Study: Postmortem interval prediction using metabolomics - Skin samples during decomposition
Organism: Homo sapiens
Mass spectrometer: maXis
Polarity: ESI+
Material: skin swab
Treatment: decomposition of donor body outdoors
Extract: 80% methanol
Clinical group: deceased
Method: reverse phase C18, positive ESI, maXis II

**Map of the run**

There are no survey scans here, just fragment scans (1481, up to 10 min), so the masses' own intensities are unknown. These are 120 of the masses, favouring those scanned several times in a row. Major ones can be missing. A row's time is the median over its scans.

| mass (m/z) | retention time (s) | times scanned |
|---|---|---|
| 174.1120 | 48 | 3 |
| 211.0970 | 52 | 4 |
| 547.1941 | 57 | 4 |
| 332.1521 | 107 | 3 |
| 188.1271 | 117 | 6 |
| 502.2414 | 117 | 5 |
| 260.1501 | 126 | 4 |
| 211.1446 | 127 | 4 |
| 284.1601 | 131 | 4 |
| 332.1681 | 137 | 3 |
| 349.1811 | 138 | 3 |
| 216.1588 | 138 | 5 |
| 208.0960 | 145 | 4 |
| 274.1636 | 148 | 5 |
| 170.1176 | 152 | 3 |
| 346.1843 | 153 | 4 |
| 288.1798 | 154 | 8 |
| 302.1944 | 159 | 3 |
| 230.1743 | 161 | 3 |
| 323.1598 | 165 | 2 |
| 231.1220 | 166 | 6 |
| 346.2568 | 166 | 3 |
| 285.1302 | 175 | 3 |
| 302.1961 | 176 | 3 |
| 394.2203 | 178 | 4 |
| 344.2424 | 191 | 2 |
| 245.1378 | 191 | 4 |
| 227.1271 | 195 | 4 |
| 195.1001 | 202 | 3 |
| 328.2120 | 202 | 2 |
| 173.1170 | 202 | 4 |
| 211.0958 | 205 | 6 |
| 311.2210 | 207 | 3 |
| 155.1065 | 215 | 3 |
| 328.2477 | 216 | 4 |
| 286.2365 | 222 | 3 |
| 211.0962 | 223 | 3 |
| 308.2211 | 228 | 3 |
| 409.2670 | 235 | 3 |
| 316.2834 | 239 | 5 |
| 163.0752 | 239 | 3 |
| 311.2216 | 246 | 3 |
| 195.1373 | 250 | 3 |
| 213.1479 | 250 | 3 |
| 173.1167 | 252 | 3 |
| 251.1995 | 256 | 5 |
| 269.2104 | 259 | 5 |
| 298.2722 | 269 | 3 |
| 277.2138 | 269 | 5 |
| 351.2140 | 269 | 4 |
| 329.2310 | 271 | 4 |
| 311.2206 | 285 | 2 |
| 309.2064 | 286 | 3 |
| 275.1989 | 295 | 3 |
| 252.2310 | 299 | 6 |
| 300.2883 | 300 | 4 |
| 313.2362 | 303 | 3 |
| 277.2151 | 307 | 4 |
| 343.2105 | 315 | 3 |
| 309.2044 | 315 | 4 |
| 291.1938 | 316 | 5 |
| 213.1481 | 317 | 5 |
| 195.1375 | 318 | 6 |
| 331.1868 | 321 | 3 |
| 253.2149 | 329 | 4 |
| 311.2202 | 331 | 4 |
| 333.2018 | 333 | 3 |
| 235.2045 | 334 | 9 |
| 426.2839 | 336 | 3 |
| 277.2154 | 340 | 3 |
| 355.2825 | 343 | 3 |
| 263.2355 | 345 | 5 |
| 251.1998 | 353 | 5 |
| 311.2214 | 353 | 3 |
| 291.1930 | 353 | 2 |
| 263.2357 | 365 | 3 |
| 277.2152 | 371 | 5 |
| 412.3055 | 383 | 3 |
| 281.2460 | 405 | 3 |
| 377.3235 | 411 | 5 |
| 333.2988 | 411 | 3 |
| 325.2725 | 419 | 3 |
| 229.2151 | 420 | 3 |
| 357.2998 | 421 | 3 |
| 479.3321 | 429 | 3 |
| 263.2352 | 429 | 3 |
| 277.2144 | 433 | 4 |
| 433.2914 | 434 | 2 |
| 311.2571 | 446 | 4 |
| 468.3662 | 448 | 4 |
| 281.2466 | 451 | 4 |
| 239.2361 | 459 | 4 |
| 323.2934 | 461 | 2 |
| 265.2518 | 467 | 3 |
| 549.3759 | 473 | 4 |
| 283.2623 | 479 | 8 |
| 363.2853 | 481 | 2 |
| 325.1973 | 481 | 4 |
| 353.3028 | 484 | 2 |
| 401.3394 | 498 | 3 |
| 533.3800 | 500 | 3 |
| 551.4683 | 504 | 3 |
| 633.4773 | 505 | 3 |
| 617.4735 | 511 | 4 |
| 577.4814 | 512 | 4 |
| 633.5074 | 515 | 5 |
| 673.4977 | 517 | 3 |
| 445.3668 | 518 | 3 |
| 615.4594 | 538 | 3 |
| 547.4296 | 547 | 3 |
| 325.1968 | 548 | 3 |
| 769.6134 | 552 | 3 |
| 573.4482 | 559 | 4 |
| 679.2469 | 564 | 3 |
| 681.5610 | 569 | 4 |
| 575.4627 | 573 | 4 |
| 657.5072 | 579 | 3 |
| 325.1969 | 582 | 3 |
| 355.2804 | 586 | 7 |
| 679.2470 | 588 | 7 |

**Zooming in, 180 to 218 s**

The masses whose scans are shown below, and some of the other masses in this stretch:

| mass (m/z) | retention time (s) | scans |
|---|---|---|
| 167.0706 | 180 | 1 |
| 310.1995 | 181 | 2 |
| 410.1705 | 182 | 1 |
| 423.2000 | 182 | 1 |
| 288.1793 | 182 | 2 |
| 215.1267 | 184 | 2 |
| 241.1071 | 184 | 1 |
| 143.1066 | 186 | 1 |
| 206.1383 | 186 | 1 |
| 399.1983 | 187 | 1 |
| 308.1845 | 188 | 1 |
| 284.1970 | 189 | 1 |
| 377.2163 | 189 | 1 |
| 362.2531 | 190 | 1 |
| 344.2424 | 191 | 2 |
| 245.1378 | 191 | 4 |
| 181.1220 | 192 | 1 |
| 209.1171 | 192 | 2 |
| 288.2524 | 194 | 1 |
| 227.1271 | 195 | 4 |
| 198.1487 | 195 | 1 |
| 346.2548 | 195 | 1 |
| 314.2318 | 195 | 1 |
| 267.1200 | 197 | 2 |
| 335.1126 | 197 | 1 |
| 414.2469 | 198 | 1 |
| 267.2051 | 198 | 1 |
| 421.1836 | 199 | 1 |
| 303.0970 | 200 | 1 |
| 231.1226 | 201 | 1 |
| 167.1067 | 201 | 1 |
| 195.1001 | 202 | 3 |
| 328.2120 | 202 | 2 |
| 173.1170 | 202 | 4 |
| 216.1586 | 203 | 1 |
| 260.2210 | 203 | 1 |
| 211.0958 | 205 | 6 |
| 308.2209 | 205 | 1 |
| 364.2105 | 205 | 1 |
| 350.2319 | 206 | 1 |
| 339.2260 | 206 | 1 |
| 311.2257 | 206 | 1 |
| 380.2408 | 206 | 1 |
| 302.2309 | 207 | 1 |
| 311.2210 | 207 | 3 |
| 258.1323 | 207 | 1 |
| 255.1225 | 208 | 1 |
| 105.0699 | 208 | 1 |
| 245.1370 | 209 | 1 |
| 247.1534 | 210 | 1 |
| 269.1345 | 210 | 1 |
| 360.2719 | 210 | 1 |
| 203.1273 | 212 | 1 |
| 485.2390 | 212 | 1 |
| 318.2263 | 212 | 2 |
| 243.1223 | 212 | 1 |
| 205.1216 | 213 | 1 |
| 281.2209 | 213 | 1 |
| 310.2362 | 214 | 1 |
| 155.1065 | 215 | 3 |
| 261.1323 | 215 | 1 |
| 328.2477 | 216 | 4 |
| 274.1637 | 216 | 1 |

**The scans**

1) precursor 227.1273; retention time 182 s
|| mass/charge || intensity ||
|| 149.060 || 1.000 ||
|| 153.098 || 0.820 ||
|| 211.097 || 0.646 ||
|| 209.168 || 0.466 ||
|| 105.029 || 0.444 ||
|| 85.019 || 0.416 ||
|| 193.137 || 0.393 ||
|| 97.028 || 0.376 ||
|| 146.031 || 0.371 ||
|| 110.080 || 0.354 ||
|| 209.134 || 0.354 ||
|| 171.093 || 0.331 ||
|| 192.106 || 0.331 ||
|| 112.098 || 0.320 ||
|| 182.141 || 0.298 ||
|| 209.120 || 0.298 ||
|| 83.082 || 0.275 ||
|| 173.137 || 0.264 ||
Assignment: Ion formula probably C12H19O4+. Much of the strong signal is not assigned to this ion.

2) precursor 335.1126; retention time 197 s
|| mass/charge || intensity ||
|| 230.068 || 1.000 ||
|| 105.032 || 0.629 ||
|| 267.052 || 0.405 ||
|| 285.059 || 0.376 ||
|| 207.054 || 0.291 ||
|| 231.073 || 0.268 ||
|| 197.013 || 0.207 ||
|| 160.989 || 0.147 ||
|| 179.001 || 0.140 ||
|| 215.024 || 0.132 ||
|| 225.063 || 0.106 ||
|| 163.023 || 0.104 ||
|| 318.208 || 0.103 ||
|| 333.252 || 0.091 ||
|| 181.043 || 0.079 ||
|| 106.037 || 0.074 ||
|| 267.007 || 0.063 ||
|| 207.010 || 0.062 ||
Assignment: Likely metal adduct ion.

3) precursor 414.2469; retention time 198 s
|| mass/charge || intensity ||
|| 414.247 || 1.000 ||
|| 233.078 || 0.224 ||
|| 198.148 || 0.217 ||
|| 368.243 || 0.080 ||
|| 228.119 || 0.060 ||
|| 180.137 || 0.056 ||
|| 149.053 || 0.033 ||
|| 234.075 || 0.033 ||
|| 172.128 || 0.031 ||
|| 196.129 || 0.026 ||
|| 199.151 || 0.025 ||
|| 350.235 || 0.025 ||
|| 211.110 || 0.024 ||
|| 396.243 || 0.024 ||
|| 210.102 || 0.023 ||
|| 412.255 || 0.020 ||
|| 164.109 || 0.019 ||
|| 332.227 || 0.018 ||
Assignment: Precursor loses CH2O2 to 368.243, CH2O2 + H2O to 350.235. No confident formula. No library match.

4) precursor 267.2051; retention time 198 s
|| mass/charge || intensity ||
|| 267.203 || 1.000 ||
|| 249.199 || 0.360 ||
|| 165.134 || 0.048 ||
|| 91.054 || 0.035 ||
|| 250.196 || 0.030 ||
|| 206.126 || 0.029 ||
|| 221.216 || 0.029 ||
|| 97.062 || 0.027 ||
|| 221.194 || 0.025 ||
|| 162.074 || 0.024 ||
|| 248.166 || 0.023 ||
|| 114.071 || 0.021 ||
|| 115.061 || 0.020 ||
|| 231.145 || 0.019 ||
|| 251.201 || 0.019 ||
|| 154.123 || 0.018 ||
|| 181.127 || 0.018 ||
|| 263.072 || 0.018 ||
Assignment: Ranked ion formulas (unconfirmed): C15H27N2O2+ 0.19. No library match.

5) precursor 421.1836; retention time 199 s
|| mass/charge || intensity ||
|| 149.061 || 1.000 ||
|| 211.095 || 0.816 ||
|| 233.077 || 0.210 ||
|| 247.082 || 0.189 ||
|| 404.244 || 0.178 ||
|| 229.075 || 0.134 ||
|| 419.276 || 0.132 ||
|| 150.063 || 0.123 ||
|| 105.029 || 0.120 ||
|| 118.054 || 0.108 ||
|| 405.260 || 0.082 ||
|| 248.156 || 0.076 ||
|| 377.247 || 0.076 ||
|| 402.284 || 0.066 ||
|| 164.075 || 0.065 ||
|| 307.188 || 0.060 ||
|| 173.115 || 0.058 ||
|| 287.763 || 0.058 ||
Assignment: [2M+H]+ of C11H14O4; best candidate, uncertain: 2-(2-Hydroxyethoxy)ethyl benzoate, O=C(OCCOCCO)c1ccccc1. Class: Benzene and substituted derivatives. Another ion of the same compound would help confirm this.
Peak assignments:
  149.061 C9H9O2+
  211.095 C11H15O4+
  247.082 C10H15O7+ (C12H14O lost)
  307.188 C18H27O4+ (C4H2O4 lost)

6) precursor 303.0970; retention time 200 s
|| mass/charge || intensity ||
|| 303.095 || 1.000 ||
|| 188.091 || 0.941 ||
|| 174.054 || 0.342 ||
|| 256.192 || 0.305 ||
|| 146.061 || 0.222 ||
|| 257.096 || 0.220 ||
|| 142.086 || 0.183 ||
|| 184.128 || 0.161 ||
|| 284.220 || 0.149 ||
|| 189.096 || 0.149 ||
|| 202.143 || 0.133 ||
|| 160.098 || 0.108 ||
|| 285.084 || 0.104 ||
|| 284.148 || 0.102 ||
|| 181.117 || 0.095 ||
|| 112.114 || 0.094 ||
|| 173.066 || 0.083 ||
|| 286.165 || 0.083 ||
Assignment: Precursor loses C5H7NO3 to 174.054. Low-mass fragments fit 112.114 C7H14N+. No confident formula. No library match.

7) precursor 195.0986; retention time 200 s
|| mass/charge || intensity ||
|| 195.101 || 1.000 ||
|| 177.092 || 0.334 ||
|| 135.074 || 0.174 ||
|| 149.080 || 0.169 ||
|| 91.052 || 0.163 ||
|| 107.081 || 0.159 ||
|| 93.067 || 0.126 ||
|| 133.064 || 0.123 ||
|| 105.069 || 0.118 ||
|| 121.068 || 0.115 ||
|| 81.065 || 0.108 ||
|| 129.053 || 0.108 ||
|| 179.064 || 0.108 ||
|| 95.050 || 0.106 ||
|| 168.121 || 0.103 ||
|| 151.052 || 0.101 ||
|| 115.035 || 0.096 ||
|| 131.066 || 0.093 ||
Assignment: Ion formula C9H16NaO3+; adduct and structure open. Another ion of the same compound would help confirm this.

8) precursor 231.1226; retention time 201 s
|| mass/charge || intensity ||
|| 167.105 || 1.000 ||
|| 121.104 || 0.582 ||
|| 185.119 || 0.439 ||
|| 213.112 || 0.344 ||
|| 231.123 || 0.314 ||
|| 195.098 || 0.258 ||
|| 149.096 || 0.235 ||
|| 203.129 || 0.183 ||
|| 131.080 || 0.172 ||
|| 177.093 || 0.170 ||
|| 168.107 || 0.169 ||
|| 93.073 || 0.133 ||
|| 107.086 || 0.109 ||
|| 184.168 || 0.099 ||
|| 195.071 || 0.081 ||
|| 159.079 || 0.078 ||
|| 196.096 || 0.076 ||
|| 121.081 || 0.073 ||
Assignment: Ion formula C11H19O5+; adduct and structure open.
Peak assignments:
  107.086 C8H11+ (C3H8O5 lost)
  149.096 C10H13O+
  159.079 C11H11O+
  167.105 C10H15O2+ (CH2O2 + H2O lost)
  177.093 C11H13O2+ (3 H2O lost)
  185.119 C10H17O3+ (CH2O2 lost)
  203.129 C10H19O4+ (CO lost)
  213.112 C11H17O4+ (H2O lost)
  231.123 C11H19O5+ precursor

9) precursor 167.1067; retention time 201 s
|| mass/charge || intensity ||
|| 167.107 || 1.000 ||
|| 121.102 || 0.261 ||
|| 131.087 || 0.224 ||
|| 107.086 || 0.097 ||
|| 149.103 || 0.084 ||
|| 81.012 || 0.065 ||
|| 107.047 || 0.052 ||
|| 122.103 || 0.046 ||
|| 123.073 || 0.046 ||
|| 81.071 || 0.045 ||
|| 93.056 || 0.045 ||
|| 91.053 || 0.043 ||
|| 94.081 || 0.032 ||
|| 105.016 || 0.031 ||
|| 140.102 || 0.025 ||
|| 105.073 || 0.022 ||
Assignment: Ion C10H15O2+, likely [M+H]+ of C10H14O2; structure open.
Structure candidates for C10H14O2 [M+H]+, most likely first:
  Nepetalactone, CC1=COC(=O)C2C(C)CCC12 (0.29)
  8-oxatricyclo[5.3.1.02,6]undecan-9-one, O=C1CC2CC(O1)C1CCCC21 (0.12)
  4-oxahomoadamantan-5-one, O=C1OC2CC3CC(C2)CC1C3 (0.10)
  none of these (0.49)
Peak assignments:
  81.071 C6H9+ (C4H6O2 lost)
  91.053 C7H7+ (C3H8O2 lost)
  107.086 C8H11+ (C2H4O2 lost)
  121.102 C9H13+ (CH2O2 lost)
  131.087 C10H11+ (2 H2O lost)
  167.107 C10H15O2+ precursor

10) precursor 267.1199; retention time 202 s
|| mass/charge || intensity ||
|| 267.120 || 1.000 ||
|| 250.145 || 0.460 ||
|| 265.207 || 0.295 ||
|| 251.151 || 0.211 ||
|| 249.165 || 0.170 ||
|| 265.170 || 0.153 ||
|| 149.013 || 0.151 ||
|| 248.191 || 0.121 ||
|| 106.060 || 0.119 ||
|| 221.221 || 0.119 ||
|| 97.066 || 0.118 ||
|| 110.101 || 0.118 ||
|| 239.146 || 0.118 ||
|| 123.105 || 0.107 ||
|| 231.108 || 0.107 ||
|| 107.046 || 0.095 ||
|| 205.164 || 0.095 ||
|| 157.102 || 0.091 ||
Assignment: Ion formula probably C12H20NaO5+. Another ion of the same compound would help confirm this.

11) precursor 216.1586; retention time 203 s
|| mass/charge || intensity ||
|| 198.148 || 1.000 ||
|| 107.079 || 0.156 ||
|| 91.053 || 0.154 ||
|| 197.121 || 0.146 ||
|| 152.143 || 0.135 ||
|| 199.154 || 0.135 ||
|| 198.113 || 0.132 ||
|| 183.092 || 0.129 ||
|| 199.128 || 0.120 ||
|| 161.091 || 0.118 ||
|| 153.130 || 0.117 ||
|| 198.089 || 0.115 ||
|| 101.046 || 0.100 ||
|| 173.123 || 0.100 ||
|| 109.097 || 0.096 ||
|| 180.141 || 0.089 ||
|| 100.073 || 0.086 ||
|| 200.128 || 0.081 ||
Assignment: Ion C11H22NO3+, likely [M+H]+ of C11H21NO3; structure open.
Peak assignments:
  91.053 C7H7+
  152.143 C10H18N+ (CH2O2 + H2O lost)
  198.148 C11H20NO2+ (H2O lost)
  200.128 C10H18NO3+ (CH4 lost)

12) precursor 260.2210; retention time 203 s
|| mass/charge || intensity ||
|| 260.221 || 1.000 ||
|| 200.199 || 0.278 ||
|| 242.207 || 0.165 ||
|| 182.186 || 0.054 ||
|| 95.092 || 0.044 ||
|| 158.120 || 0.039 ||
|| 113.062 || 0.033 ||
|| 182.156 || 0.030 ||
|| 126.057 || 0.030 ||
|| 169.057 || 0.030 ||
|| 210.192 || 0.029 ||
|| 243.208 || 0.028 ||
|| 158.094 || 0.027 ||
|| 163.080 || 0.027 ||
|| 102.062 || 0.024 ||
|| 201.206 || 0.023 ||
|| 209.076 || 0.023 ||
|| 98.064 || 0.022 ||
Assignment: Ion formula probably C14H30NO3+.

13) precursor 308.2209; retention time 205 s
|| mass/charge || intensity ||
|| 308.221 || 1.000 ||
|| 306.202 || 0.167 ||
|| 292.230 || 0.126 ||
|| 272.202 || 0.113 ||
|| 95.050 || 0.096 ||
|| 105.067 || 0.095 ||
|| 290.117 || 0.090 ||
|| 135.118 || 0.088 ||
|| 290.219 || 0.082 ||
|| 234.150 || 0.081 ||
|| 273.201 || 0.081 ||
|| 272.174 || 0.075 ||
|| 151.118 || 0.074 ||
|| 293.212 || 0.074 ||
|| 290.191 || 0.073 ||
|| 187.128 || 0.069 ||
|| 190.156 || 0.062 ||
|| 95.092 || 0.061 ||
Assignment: Ion formula probably C18H30NO3+. A better scan would help confirm this.

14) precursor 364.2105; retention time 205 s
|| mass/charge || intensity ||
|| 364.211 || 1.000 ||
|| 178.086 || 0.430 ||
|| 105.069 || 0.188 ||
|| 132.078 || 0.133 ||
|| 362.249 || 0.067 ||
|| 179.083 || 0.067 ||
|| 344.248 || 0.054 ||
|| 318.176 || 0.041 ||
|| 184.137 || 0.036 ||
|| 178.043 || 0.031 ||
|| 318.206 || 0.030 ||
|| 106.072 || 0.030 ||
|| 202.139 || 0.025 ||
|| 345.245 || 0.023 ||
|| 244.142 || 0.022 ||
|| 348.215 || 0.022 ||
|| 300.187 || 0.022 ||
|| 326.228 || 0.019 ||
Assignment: Ion formula probably C20H30NO5+.
Peak assignments:
  105.069 C8H9+
  178.086 C10H12NO2+ (C10H18O3 lost)
  318.206 C19H28NO3+ (CH2O2 lost)
  364.211 C20H30NO5+ precursor

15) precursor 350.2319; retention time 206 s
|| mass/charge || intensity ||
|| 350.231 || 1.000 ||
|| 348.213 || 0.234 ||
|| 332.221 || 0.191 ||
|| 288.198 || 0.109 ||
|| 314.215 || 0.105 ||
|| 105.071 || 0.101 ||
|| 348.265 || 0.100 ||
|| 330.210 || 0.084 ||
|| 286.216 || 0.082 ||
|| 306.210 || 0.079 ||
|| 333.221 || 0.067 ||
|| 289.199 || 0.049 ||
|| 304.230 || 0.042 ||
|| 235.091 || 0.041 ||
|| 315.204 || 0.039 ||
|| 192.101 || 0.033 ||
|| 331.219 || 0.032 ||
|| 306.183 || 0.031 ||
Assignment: Ion formula probably C20H32NO4+.

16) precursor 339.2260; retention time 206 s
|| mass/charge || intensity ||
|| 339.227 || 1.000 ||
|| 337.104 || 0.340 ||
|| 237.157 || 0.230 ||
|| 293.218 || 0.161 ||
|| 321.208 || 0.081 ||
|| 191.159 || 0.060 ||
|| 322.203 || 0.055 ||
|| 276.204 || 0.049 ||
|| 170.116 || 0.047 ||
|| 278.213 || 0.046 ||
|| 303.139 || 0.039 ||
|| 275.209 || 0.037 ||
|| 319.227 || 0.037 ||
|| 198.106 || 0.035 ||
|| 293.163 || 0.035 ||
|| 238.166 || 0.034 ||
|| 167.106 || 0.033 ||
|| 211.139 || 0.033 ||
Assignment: Precursor loses NH3 to 322.203, CH2O2 + H2O to 275.209. No confident formula. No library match.

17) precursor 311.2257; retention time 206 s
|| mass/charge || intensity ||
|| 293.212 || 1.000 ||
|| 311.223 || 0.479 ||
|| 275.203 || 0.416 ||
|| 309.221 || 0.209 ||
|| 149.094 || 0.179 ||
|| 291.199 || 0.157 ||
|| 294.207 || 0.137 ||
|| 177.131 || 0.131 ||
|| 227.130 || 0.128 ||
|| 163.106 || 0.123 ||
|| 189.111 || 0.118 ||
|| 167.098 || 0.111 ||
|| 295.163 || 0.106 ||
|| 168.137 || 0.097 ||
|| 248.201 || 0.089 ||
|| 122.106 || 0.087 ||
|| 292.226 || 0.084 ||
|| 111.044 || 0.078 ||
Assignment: Low-mass fragments fit 163.106 C6H15N2O3+. No confident formula. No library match.

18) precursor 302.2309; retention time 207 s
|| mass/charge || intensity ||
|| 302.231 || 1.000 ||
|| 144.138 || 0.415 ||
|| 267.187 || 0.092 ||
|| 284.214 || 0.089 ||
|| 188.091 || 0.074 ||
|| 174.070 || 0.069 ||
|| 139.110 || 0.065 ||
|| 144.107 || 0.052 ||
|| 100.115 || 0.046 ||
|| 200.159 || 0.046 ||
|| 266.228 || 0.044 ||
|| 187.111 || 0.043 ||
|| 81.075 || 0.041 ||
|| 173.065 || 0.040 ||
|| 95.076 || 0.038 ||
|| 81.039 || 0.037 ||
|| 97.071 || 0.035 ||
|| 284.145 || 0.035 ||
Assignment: Ion formula probably C16H32NO4+. A better scan would help confirm this.

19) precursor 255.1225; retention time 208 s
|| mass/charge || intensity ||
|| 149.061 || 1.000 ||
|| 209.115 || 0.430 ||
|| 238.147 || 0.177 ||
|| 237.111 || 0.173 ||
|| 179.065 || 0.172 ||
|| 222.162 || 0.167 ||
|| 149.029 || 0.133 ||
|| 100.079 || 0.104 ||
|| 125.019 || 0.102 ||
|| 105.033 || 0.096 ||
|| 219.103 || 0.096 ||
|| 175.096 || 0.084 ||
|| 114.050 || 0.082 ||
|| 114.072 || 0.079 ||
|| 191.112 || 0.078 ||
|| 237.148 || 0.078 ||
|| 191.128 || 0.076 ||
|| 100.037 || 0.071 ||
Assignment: Ion formula probably C13H19O5+.

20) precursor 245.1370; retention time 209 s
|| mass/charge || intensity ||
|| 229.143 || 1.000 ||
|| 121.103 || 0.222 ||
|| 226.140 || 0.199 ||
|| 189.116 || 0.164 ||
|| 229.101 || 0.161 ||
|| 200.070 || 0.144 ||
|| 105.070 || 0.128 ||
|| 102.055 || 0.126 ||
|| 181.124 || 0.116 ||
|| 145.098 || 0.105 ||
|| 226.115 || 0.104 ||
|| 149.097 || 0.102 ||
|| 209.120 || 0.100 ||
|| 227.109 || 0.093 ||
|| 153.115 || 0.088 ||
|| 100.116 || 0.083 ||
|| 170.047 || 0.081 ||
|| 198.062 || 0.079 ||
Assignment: Ion formula probably C12H21O5+. A better scan would help confirm this.

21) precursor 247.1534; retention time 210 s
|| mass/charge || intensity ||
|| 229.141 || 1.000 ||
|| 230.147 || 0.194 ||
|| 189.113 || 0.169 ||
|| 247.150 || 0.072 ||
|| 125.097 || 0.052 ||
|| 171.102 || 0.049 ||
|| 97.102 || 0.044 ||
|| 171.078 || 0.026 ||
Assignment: [M+H]+ of C12H22O5; best candidate, uncertain: 9-(3-hydroxypropoxy)-9-oxononanoic acid, O=C(O)CCCCCCCC(=O)OCCCO.
Structure candidates for C12H22O5 [M+H]+, most likely first:
  9-(3-hydroxypropoxy)-9-oxononanoic acid, O=C(O)CCCCCCCC(=O)OCCCO (0.65)
  9-(2-hydroxypropoxy)-9-oxononanoic acid, CC(O)COC(=O)CCCCCCCC(=O)O (0.03)
  none of these (0.32)
Peak assignments:
  97.102 C7H13+ (C5H10O5 lost)
  125.097 C8H13O+ (C4H10O4 lost)
  171.102 C9H15O3+ (C3H8O2 lost)
  189.113 C9H17O4+ (C3H6O lost)
  229.141 C12H21O4+ (H2O lost)

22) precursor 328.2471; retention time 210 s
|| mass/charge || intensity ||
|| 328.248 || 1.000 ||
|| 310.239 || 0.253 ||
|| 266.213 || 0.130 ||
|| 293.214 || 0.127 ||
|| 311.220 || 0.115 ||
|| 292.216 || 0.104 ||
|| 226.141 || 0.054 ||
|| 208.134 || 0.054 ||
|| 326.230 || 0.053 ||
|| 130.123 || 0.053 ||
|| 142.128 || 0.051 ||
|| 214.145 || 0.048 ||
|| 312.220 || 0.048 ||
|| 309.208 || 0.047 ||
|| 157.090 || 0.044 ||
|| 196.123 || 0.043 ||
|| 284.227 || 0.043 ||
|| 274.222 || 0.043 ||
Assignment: Ion formula probably C18H34NO4+.
Peak assignments:
  130.123 C7H16NO+ (C11H18O3 lost)
  214.145 C11H20NO3+ (C7H14O lost)
  266.213 C16H28NO2+ (C2H6O2 lost)
  293.214 C18H29O3+ (H2O + NH3 lost)
  310.239 C18H32NO3+ (H2O lost)
  311.220 C18H31O4+ (NH3 lost)
  328.248 C18H34NO4+ precursor

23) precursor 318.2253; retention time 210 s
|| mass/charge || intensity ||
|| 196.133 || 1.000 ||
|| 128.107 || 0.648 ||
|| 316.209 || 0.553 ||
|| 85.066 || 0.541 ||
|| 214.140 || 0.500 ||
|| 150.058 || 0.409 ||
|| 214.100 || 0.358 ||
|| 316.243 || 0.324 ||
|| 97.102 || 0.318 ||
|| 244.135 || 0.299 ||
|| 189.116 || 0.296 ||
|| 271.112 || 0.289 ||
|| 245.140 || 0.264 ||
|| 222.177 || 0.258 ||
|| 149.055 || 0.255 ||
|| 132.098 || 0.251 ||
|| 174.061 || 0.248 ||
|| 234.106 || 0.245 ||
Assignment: Low-mass fragments fit 97.102 C7H13+, 85.066 C5H9O+. Ranked ion formulas (unconfirmed): C16H32NO5+ 0.09. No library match.

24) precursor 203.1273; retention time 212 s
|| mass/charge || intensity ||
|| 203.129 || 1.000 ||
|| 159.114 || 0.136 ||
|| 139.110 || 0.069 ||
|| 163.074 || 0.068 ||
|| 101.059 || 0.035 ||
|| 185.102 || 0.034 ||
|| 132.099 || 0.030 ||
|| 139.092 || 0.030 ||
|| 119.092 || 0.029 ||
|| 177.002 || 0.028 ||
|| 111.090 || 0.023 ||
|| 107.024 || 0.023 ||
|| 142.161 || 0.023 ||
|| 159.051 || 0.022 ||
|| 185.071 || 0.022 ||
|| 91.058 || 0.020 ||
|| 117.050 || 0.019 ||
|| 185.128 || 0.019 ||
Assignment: Ion formula C10H19O4+; adduct and structure open. A better scan would help confirm this.

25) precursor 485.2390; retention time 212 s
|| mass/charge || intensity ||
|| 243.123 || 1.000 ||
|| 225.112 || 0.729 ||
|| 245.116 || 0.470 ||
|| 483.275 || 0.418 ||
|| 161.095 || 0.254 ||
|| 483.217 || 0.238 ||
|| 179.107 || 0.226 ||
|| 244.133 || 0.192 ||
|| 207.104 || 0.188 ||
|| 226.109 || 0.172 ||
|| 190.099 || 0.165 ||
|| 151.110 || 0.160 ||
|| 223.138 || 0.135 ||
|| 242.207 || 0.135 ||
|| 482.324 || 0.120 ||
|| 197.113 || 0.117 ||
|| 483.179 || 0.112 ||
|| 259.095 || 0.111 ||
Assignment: Ion formula probably C24H37O10+. Another ion of the same compound would help confirm this.
Peak assignments:
  151.110 C10H15O+
  161.095 C11H13O+
  179.107 C11H15O2+
  207.104 C12H15O3+
  225.112 C12H17O4+
  243.123 C12H19O5+
  245.116 C15H17O3+
  259.095 C15H15O4+

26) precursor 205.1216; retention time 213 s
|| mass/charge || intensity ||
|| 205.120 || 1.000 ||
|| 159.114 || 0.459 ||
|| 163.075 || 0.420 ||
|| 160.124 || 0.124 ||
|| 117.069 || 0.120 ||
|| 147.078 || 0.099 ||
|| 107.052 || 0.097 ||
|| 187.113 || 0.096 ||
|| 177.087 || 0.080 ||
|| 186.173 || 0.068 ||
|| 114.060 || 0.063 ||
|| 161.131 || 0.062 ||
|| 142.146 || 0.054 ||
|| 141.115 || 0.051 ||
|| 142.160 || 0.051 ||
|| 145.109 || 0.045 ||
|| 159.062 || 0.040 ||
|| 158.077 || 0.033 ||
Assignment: Precursor loses H2O to 187.113, C3H6 to 163.075, CO2 to 161.131, C3H9NO2 to 114.060. Low-mass fragments fit 142.160 C9H20N+. No confident formula. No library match.

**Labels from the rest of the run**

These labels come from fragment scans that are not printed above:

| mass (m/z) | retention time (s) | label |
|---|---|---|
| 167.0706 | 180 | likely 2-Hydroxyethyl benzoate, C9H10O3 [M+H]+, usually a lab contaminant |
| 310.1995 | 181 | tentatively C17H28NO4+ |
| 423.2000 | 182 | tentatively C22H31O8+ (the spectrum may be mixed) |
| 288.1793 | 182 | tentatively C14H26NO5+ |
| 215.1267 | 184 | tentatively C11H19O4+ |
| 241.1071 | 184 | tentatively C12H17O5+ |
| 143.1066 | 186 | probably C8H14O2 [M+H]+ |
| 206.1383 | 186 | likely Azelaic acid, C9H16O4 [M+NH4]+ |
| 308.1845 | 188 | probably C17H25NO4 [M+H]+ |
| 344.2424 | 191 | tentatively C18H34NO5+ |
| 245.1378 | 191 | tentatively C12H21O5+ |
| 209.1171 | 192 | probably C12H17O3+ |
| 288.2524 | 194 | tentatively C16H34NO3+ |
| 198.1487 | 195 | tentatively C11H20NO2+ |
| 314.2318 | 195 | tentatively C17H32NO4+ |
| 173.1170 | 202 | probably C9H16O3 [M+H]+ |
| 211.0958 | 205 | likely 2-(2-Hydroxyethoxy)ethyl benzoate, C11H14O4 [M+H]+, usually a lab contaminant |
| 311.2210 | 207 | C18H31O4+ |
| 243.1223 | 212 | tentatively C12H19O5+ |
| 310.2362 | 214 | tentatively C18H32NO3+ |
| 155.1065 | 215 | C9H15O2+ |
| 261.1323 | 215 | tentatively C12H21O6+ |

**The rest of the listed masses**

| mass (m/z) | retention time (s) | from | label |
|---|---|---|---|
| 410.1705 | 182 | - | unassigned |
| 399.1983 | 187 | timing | probably [2M+Na]+ of the molecule that gives 206.1383 (likely Azelaic acid) |
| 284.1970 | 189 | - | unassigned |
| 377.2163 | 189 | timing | probably [2M+H]+ of the molecule that gives 206.1383 (likely Azelaic acid) |
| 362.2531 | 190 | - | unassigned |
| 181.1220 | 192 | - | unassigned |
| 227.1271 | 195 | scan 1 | tentatively C12H19O4+ (the spectrum may be mixed) |
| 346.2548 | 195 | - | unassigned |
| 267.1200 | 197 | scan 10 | tentatively C12H20NaO5+ |
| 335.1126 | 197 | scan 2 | probably a metal adduct ion |
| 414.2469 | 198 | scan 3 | unassigned |
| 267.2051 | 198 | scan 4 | unassigned |
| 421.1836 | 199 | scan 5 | tentatively 2-(2-Hydroxyethoxy)ethyl benzoate, C11H14O4 [2M+H]+, usually a lab contaminant |
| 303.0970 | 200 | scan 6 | unassigned |
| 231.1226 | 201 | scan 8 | C11H19O5+ |
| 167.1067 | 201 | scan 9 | probably C10H14O2 [M+H]+ |
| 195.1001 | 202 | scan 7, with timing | probably [M+Na]+ of the molecule that gives 173.1170 (C9H16O3) |
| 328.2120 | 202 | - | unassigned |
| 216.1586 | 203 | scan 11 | probably C11H21NO3 [M+H]+ |
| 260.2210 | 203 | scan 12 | tentatively C14H30NO3+ |
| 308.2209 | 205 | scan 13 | tentatively C18H30NO3+ |
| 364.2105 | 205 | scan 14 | tentatively C20H30NO5+ |
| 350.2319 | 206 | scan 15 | tentatively C20H32NO4+ |
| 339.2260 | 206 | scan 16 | unassigned |
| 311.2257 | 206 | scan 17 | unassigned |
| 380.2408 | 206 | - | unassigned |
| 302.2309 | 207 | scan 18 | tentatively C16H32NO4+ |
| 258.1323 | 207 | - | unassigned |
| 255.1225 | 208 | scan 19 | tentatively C13H19O5+ |
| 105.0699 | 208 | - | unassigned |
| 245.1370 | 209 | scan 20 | tentatively C12H21O5+ |
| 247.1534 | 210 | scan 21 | tentatively 9-(3-hydroxypropoxy)-9-oxononanoic acid, C12H22O5 [M+H]+, usually a lab contaminant |
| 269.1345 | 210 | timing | probably [M+Na]+ of the molecule that gives 247.1534 (tentatively 9-(3-hydroxypropoxy)-9-oxononanoic acid), usually a lab contaminant |
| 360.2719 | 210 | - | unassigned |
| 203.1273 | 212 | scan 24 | probably C10H19O4+ |
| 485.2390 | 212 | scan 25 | tentatively C24H37O10+ |
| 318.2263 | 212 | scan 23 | unassigned |
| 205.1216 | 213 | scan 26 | unassigned |
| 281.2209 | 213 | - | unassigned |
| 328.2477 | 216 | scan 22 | tentatively C18H34NO4+ |
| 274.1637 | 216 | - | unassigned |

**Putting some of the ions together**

- At 186 s, 3 masses probably come from one molecule, likely Azelaic acid (C9H16O4): 206.1383 [M+NH4]+, 377.2163 [2M+H]+ and 399.1983 [2M+Na]+.
- At 202 s, 2 masses probably come from one molecule, C9H16O3: 173.1170 [M+H]+ and 195.1001 [M+Na]+.
- At 210 s, 2 masses probably come from one molecule, tentatively 9-(3-hydroxypropoxy)-9-oxononanoic acid (C12H22O5), usually a lab contaminant: 247.1534 [M+H]+ and 269.1345 [M+Na]+.